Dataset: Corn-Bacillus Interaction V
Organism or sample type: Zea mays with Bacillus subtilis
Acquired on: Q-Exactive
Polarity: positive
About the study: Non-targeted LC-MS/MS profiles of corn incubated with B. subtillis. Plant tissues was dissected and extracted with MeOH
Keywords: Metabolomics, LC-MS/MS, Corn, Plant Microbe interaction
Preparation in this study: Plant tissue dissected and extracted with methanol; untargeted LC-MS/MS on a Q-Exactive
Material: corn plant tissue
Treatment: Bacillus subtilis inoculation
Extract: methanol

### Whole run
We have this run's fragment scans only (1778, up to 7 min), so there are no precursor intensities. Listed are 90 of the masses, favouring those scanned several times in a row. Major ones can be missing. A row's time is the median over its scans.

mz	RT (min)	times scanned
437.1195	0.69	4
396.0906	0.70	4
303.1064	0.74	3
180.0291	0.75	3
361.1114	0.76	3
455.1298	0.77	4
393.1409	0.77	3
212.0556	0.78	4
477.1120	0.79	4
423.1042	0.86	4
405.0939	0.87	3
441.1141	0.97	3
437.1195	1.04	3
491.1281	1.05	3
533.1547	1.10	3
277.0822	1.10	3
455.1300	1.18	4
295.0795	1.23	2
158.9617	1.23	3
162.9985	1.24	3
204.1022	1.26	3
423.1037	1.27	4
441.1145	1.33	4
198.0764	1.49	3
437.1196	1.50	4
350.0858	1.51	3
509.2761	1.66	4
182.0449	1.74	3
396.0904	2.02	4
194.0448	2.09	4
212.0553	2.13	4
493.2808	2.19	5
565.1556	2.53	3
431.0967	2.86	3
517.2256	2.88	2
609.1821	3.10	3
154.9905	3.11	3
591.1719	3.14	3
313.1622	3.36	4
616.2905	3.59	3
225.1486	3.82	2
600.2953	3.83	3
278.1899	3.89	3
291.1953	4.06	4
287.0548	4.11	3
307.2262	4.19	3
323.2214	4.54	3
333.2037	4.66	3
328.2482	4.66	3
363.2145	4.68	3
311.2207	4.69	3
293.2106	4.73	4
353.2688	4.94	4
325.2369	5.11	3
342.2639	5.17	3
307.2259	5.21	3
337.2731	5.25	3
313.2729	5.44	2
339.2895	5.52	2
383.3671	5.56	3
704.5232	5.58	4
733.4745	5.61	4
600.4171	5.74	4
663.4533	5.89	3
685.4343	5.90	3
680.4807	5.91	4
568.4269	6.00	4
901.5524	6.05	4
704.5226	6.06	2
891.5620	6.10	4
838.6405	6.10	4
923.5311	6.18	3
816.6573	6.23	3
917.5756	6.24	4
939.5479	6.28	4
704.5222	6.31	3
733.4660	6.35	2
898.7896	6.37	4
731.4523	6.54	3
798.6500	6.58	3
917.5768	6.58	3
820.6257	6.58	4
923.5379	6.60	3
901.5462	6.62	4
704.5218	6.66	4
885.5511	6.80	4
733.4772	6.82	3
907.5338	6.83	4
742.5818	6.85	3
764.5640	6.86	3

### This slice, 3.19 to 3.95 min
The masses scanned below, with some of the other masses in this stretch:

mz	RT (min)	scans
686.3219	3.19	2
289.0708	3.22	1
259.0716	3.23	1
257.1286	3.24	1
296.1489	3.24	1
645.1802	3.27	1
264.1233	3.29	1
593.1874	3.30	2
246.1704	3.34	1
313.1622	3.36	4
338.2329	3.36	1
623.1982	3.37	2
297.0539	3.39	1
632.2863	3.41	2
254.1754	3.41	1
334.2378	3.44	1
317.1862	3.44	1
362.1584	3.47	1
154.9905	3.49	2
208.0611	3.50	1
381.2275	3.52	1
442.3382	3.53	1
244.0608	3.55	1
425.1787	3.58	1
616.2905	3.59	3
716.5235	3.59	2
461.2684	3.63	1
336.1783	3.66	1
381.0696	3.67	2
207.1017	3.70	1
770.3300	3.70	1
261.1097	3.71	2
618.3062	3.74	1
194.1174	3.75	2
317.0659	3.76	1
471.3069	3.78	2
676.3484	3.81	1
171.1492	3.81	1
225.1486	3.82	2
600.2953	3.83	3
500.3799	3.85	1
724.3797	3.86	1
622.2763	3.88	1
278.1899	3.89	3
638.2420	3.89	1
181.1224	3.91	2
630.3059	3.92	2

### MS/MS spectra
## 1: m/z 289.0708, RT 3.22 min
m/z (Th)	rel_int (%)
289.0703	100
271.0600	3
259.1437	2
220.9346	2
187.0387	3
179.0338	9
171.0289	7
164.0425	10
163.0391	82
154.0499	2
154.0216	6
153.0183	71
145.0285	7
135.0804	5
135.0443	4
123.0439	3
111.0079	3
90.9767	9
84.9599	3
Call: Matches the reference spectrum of Eriodictyol. Formula C15H12O6, ion [M+H]+, structure O=C1CC(c2ccc(O)c(O)c2)Oc2cc(O)cc(O)c21. Could also be 3-(3,4-Dihydroxyphenyl)-1-(2,4,6-trihydroxyphenyl)prop-2-en-1-one (O=C(C=Cc1ccc(O)c(O)c1)c1c(O)cc(O)cc1O). (Phenylpropanoids and polyketides / Flavonoids).
Peak assignments:
- 289.0703 C15H13O6+ (precursor)
- 271.0600 C15H11O5+ loss of H2O
- 187.0387 C11H7O3+
- 179.0338 C9H7O4+
- 171.0289 C7H7O5+
- 163.0391 C9H7O3+
- 153.0183 C7H5O4+
- 145.0285 C9H5O2+
- 135.0443 C8H7O2+
- 123.0439 C7H7O2+
- 111.0079 C5H3O3+

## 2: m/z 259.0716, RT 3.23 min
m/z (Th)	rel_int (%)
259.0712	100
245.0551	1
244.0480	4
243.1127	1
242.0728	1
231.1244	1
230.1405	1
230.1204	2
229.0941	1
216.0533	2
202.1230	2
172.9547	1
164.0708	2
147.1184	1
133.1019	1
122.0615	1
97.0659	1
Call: Ion formula probably C13H11N2O4+.

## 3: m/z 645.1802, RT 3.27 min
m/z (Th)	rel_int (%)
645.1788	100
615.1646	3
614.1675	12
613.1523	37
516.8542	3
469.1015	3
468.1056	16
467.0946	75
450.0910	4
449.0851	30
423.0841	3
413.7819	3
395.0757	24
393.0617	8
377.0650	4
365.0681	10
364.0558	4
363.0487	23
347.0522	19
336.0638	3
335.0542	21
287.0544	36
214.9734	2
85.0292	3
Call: Ion formula probably C29H34NaO15+. Estimated probability 0.51.
Peak assignments:
- 645.1788 C29H34NaO15+ (precursor)
- 615.1646 C28H32NaO14+ loss of CH2O
- 613.1523 C28H30NaO14+ loss of CH4O
- 467.0946 C22H20NaO10+
- 449.0851 C22H18NaO9+
- 393.0617 C12H18NaO13+
- 377.0650 C19H14NaO7+
- 365.0681 C11H18NaO12+
- 363.0487 C18H12NaO7+
- 347.0522 C18H12NaO6+
- 85.0292 C4H5O2+

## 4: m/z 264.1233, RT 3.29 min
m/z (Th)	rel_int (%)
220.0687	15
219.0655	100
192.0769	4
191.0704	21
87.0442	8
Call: Ion formula C14H18NO4+; adduct and structure open. Estimated probability 0.99.
Peak assignments:
- 219.0655 C12H11O4+ loss of C2H7N
- 191.0704 C11H11O3+ loss of C3H7NO
- 87.0442 C4H7O2+

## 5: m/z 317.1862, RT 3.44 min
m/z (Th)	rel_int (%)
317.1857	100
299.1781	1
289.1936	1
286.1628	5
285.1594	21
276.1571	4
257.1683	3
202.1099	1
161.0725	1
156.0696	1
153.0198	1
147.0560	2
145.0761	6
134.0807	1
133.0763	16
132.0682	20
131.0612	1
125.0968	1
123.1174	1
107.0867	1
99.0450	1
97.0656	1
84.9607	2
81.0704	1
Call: C18H25N2O3+; most likely C18H24N2O3 as [M+H]+. No structure assigned. Estimated probability 0.75.
Possible structures for C18H24N2O3 [M+H]+ (probability):
- 46% Amquinate, CCCc1cc2c(O)c(C(=O)OC)cnc2cc1N(CC)CC
- 54% something else
Peak assignments:
- 317.1857 C18H25N2O3+ (precursor)
- 285.1594 C17H21N2O2+ loss of CH4O
- 147.0560 C8H7N2O+
- 145.0761 C9H9N2+
- 133.0763 C8H9N2+
- 132.0682 C8H8N2+•
- 99.0450 C5H7O2+
- 81.0704 C6H9+

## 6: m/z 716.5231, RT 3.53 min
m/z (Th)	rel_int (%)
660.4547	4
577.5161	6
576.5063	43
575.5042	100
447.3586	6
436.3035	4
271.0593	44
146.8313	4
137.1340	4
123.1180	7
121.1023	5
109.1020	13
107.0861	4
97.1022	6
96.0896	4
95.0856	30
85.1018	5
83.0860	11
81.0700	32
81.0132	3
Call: Level 3: PE 34:2 | C39H74NO8P | [M+H]+. Only the total of carbons and double bonds is known.
Peak assignments:
- 577.5161 C37H69O4+
- 575.5042 C37H67O4+
- 447.3586 C25H52O4P+
- 109.1020 C8H13+
- 97.1022 C7H13+
- 95.0856 C7H11+
- 85.1018 C6H13+
- 83.0860 C6H11+
- 81.0700 C6H9+

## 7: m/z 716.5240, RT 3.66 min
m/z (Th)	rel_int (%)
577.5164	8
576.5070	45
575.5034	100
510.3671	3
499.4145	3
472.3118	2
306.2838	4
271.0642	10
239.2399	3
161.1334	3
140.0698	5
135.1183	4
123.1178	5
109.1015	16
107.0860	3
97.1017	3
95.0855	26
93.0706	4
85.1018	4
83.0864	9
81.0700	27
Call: Fragments are those of a phosphatidylethanolamine. Mass fits PE 34:2, C39H74NO8P, as [M+H]+.
Peak assignments:
- 577.5164 C37H69O4+
- 575.5034 C37H67O4+
- 140.0698 C7H10NO2+
- 123.1178 C9H15+
- 109.1015 C8H13+
- 95.0855 C7H11+
- 85.1018 C6H13+
- 83.0864 C6H11+
- 81.0700 C6H9+

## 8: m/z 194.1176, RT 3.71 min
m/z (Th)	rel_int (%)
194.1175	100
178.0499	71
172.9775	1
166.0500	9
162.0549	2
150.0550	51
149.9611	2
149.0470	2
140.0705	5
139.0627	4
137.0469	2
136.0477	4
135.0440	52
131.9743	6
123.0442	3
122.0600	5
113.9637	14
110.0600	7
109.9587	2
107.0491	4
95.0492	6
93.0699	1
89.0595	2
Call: C11H16NO2+; most likely C11H15NO2 as [M+H]+. No structure assigned. Estimated probability 0.73.
Peak assignments:
- 194.1175 C11H16NO2+ (precursor)
- 150.0550 C8H8NO2+ loss of C3H8
- 140.0705 C7H10NO2+ loss of C4H6
- 135.0440 C8H7O2+ loss of C3H9N
- 123.0442 C7H7O2+ loss of C4H9N
- 122.0600 C7H8NO+ loss of C4H8O
- 110.0600 C6H8NO+ loss of C5H8O
- 107.0491 C7H7O+ loss of C4H9NO
- 95.0492 C6H7O+ loss of C5H9NO

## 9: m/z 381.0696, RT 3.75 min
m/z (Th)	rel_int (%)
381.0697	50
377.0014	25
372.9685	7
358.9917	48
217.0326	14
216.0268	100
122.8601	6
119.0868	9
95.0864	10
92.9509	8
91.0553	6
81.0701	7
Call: Low-mass fragments fit 95.0864 C7H11+, 81.0701 C6H9+.

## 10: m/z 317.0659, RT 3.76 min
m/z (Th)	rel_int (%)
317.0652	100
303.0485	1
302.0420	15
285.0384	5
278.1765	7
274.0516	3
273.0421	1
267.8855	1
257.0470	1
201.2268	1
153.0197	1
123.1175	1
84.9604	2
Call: Ion formula C16H13O7+; adduct and structure open. Estimated probability 1.00. Class: Flavonoids.
Peak assignments:
- 317.0652 C16H13O7+ (precursor)
- 303.0485 C15H11O7+ loss of CH2
- 302.0420 C15H10O7+•
- 285.0384 C15H9O6+ loss of CH4O

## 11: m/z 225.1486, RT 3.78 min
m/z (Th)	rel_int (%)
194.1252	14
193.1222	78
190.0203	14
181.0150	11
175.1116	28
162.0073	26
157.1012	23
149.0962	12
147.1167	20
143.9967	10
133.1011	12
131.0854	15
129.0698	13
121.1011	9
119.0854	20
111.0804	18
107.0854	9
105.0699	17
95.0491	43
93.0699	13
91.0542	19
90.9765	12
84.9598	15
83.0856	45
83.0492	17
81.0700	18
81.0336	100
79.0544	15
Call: C13H21O3+; most likely C13H20O3 as [M+H]+. No structure assigned. Estimated probability 0.99.
Possible structures for C13H20O3 [M+H]+ (probability):
- 35% methyl 8-(furan-2-yl)octanoate, COC(=O)CCCCCCCc1ccco1
- 65% something else
Peak assignments:
- 193.1222 C12H17O2+ loss of CH4O
- 175.1116 C12H15O+
- 157.1012 C12H13+
- 149.0962 C10H13O+ loss of C3H8O2
- 147.1167 C11H15+ loss of C2H6O3
- 133.1011 C10H13+ loss of C3H8O3
- 131.0854 C10H11+
- 129.0698 C10H9+
- 121.1011 C9H13+
- 119.0854 C9H11+
- 111.0804 C7H11O+
- 107.0854 C8H11+
- 105.0699 C8H9+
- 95.0491 C6H7O+
- 93.0699 C7H9+
- 91.0542 C7H7+
- 83.0856 C6H11+
- 83.0492 C5H7O+
- 81.0700 C6H9+
- 81.0336 C5H5O+
- 79.0544 C6H7+

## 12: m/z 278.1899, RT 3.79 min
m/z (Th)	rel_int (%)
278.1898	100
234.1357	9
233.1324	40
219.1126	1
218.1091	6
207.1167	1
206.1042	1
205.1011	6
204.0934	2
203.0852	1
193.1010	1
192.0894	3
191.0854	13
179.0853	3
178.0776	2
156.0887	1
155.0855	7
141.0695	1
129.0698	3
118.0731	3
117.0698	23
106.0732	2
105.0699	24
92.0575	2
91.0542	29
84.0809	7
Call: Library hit: Amitriptyline; C20H23N; [M+H]+; CN(C)CCC=C1c2ccccc2CCc2ccccc21. Class: Dibenzocycloheptenes.
Peak assignments:
- 278.1898 C20H24N+ (precursor)
- 233.1324 C18H17+ loss of C2H7N
- 218.1091 C17H14+•
- 207.1167 C16H15+ from *C=C1c2ccccc2CCc2ccccc21
- 205.1011 C16H13+ from *C=C1c2ccccc2CCc2ccccc21
- 193.1010 C15H13+ loss of C5H11N
- 191.0854 C15H11+ loss of C5H13N
- 179.0853 C14H11+ loss of C6H13N
- 155.0855 C12H11+
- 141.0695 C11H9+
- 129.0698 C10H9+
- 117.0698 C9H9+
- 105.0699 C8H9+
- 91.0542 C7H7+ benzyl/tropylium
- 84.0809 C5H10N+

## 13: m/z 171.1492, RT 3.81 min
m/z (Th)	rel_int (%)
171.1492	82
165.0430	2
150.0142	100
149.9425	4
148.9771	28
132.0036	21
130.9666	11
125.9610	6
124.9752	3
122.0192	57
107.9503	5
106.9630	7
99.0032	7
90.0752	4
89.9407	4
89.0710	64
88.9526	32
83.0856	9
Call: Ion formula probably C9H19N2O+. This spectrum alone may not be enough to confirm it. Much of the strong signal is not assigned to this ion.

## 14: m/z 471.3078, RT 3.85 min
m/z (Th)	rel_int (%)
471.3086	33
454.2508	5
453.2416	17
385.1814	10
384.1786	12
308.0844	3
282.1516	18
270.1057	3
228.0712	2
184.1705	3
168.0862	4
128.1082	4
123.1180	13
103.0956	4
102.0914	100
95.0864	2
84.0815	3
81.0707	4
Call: Ion formula probably C24H43N2O7+. A better scan would help confirm this. Estimated probability 0.72.
Peak assignments:
- 471.3086 C24H43N2O7+ (precursor)
- 102.0914 C5H12NO+
- 81.0707 C6H9+

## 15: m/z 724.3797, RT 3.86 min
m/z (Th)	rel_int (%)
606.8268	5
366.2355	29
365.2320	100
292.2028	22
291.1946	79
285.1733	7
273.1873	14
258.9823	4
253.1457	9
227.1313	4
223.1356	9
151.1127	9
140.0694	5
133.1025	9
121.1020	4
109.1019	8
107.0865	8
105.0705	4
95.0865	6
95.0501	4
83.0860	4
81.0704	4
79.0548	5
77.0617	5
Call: Formula only (level 4): C41H47F2N7O3, [M+H]+.
Peak assignments:
- 133.1025 C7H14FO+
- 109.1019 C8H13+
- 95.0865 C7H11+
- 83.0860 C6H11+
- 81.0704 C6H9+

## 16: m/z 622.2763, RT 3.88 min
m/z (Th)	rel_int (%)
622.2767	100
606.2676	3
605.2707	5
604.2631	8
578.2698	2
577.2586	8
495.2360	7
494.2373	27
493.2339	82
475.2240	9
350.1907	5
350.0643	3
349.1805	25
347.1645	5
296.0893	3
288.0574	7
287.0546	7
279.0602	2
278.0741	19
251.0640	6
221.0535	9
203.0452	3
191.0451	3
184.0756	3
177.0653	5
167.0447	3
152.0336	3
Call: Neutral losses: C5H7NO3 to 493.2339. Formula candidates: C33H40N3O9+, score 0.15.

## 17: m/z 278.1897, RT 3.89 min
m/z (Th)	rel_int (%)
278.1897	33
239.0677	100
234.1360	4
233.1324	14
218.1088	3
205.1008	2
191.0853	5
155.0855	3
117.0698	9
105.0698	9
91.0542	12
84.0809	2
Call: Ion formula C20H24N+; adduct and structure open. Much of the strong signal is not assigned to this ion.

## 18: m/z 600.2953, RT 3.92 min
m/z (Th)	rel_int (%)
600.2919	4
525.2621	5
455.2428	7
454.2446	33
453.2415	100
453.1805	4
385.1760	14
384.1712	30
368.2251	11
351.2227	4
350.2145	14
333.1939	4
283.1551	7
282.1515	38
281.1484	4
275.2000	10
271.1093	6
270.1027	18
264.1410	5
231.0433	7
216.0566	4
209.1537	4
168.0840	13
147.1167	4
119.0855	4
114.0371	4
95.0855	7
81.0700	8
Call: Ion formula probably C28H46N3O9S+. This ion alone may not settle the call. Estimated probability 0.61.
Peak assignments:
- 600.2919 C28H46N3O9S+ (precursor)
- 525.2621 C26H41N2O7S+ loss of C2H5NO2
- 453.2415 C23H37N2O5S+
- 384.1712 C18H28N2O5S+•
- 368.2251 C20H34NO3S+
- 350.2145 C20H32NO2S+
- 282.1515 C15H24NO2S+
- 275.2000 C18H27O2+
- 271.1093 C15H15N2O3+
- 270.1027 C18H12N3+
- 264.1410 C15H22NOS+
- 168.0840 C9H14NS+
- 95.0855 C7H11+
- 81.0700 C6H9+

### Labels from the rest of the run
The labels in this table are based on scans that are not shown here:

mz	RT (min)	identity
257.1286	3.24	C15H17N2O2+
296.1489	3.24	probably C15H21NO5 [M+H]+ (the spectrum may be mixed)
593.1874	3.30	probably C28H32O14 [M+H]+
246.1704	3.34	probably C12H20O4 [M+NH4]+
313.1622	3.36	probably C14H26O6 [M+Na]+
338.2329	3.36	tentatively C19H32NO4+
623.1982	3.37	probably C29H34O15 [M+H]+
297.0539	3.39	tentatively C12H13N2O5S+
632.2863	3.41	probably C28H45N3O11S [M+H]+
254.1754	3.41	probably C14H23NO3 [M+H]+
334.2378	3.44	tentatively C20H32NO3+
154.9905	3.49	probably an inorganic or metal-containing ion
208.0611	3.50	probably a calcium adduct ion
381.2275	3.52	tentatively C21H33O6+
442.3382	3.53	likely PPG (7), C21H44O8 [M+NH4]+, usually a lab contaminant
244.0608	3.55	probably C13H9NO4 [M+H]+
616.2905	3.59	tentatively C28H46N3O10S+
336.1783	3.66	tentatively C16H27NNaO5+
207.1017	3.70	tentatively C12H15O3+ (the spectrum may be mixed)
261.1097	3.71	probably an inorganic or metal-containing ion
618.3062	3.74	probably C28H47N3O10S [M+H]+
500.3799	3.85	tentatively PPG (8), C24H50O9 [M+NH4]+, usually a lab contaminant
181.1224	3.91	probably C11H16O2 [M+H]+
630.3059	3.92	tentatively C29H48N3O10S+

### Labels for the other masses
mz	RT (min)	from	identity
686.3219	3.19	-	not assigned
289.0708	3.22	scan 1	putatively Eriodictyol or an isomer, C15H12O6 [M+H]+
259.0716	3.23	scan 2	tentatively C13H11N2O4+
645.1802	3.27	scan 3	tentatively C29H34NaO15+
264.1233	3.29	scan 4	C14H18NO4+
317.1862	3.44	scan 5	probably C18H24N2O3 [M+H]+
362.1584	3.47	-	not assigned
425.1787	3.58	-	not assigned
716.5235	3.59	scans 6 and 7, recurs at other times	PE 34:2, C39H74NO8P [M+H]+ (perhaps background, or a peak's tail)
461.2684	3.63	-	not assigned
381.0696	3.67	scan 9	not assigned
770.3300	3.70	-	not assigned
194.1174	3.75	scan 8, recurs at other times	probably C11H15NO2 [M+H]+ (perhaps background, or a peak's tail)
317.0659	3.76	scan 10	C16H13O7+
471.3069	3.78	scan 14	tentatively C24H43N2O7+
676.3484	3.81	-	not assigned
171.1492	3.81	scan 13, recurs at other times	tentatively C9H19N2O+ (the spectrum may be mixed) (perhaps background, or a peak's tail)
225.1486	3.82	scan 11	probably C13H20O3 [M+H]+
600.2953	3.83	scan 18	tentatively C28H46N3O9S+
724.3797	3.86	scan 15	probably C41H47F2N7O3 [M+H]+
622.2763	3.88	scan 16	not assigned
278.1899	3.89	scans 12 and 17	putatively Amitriptyline, C20H23N [M+H]+
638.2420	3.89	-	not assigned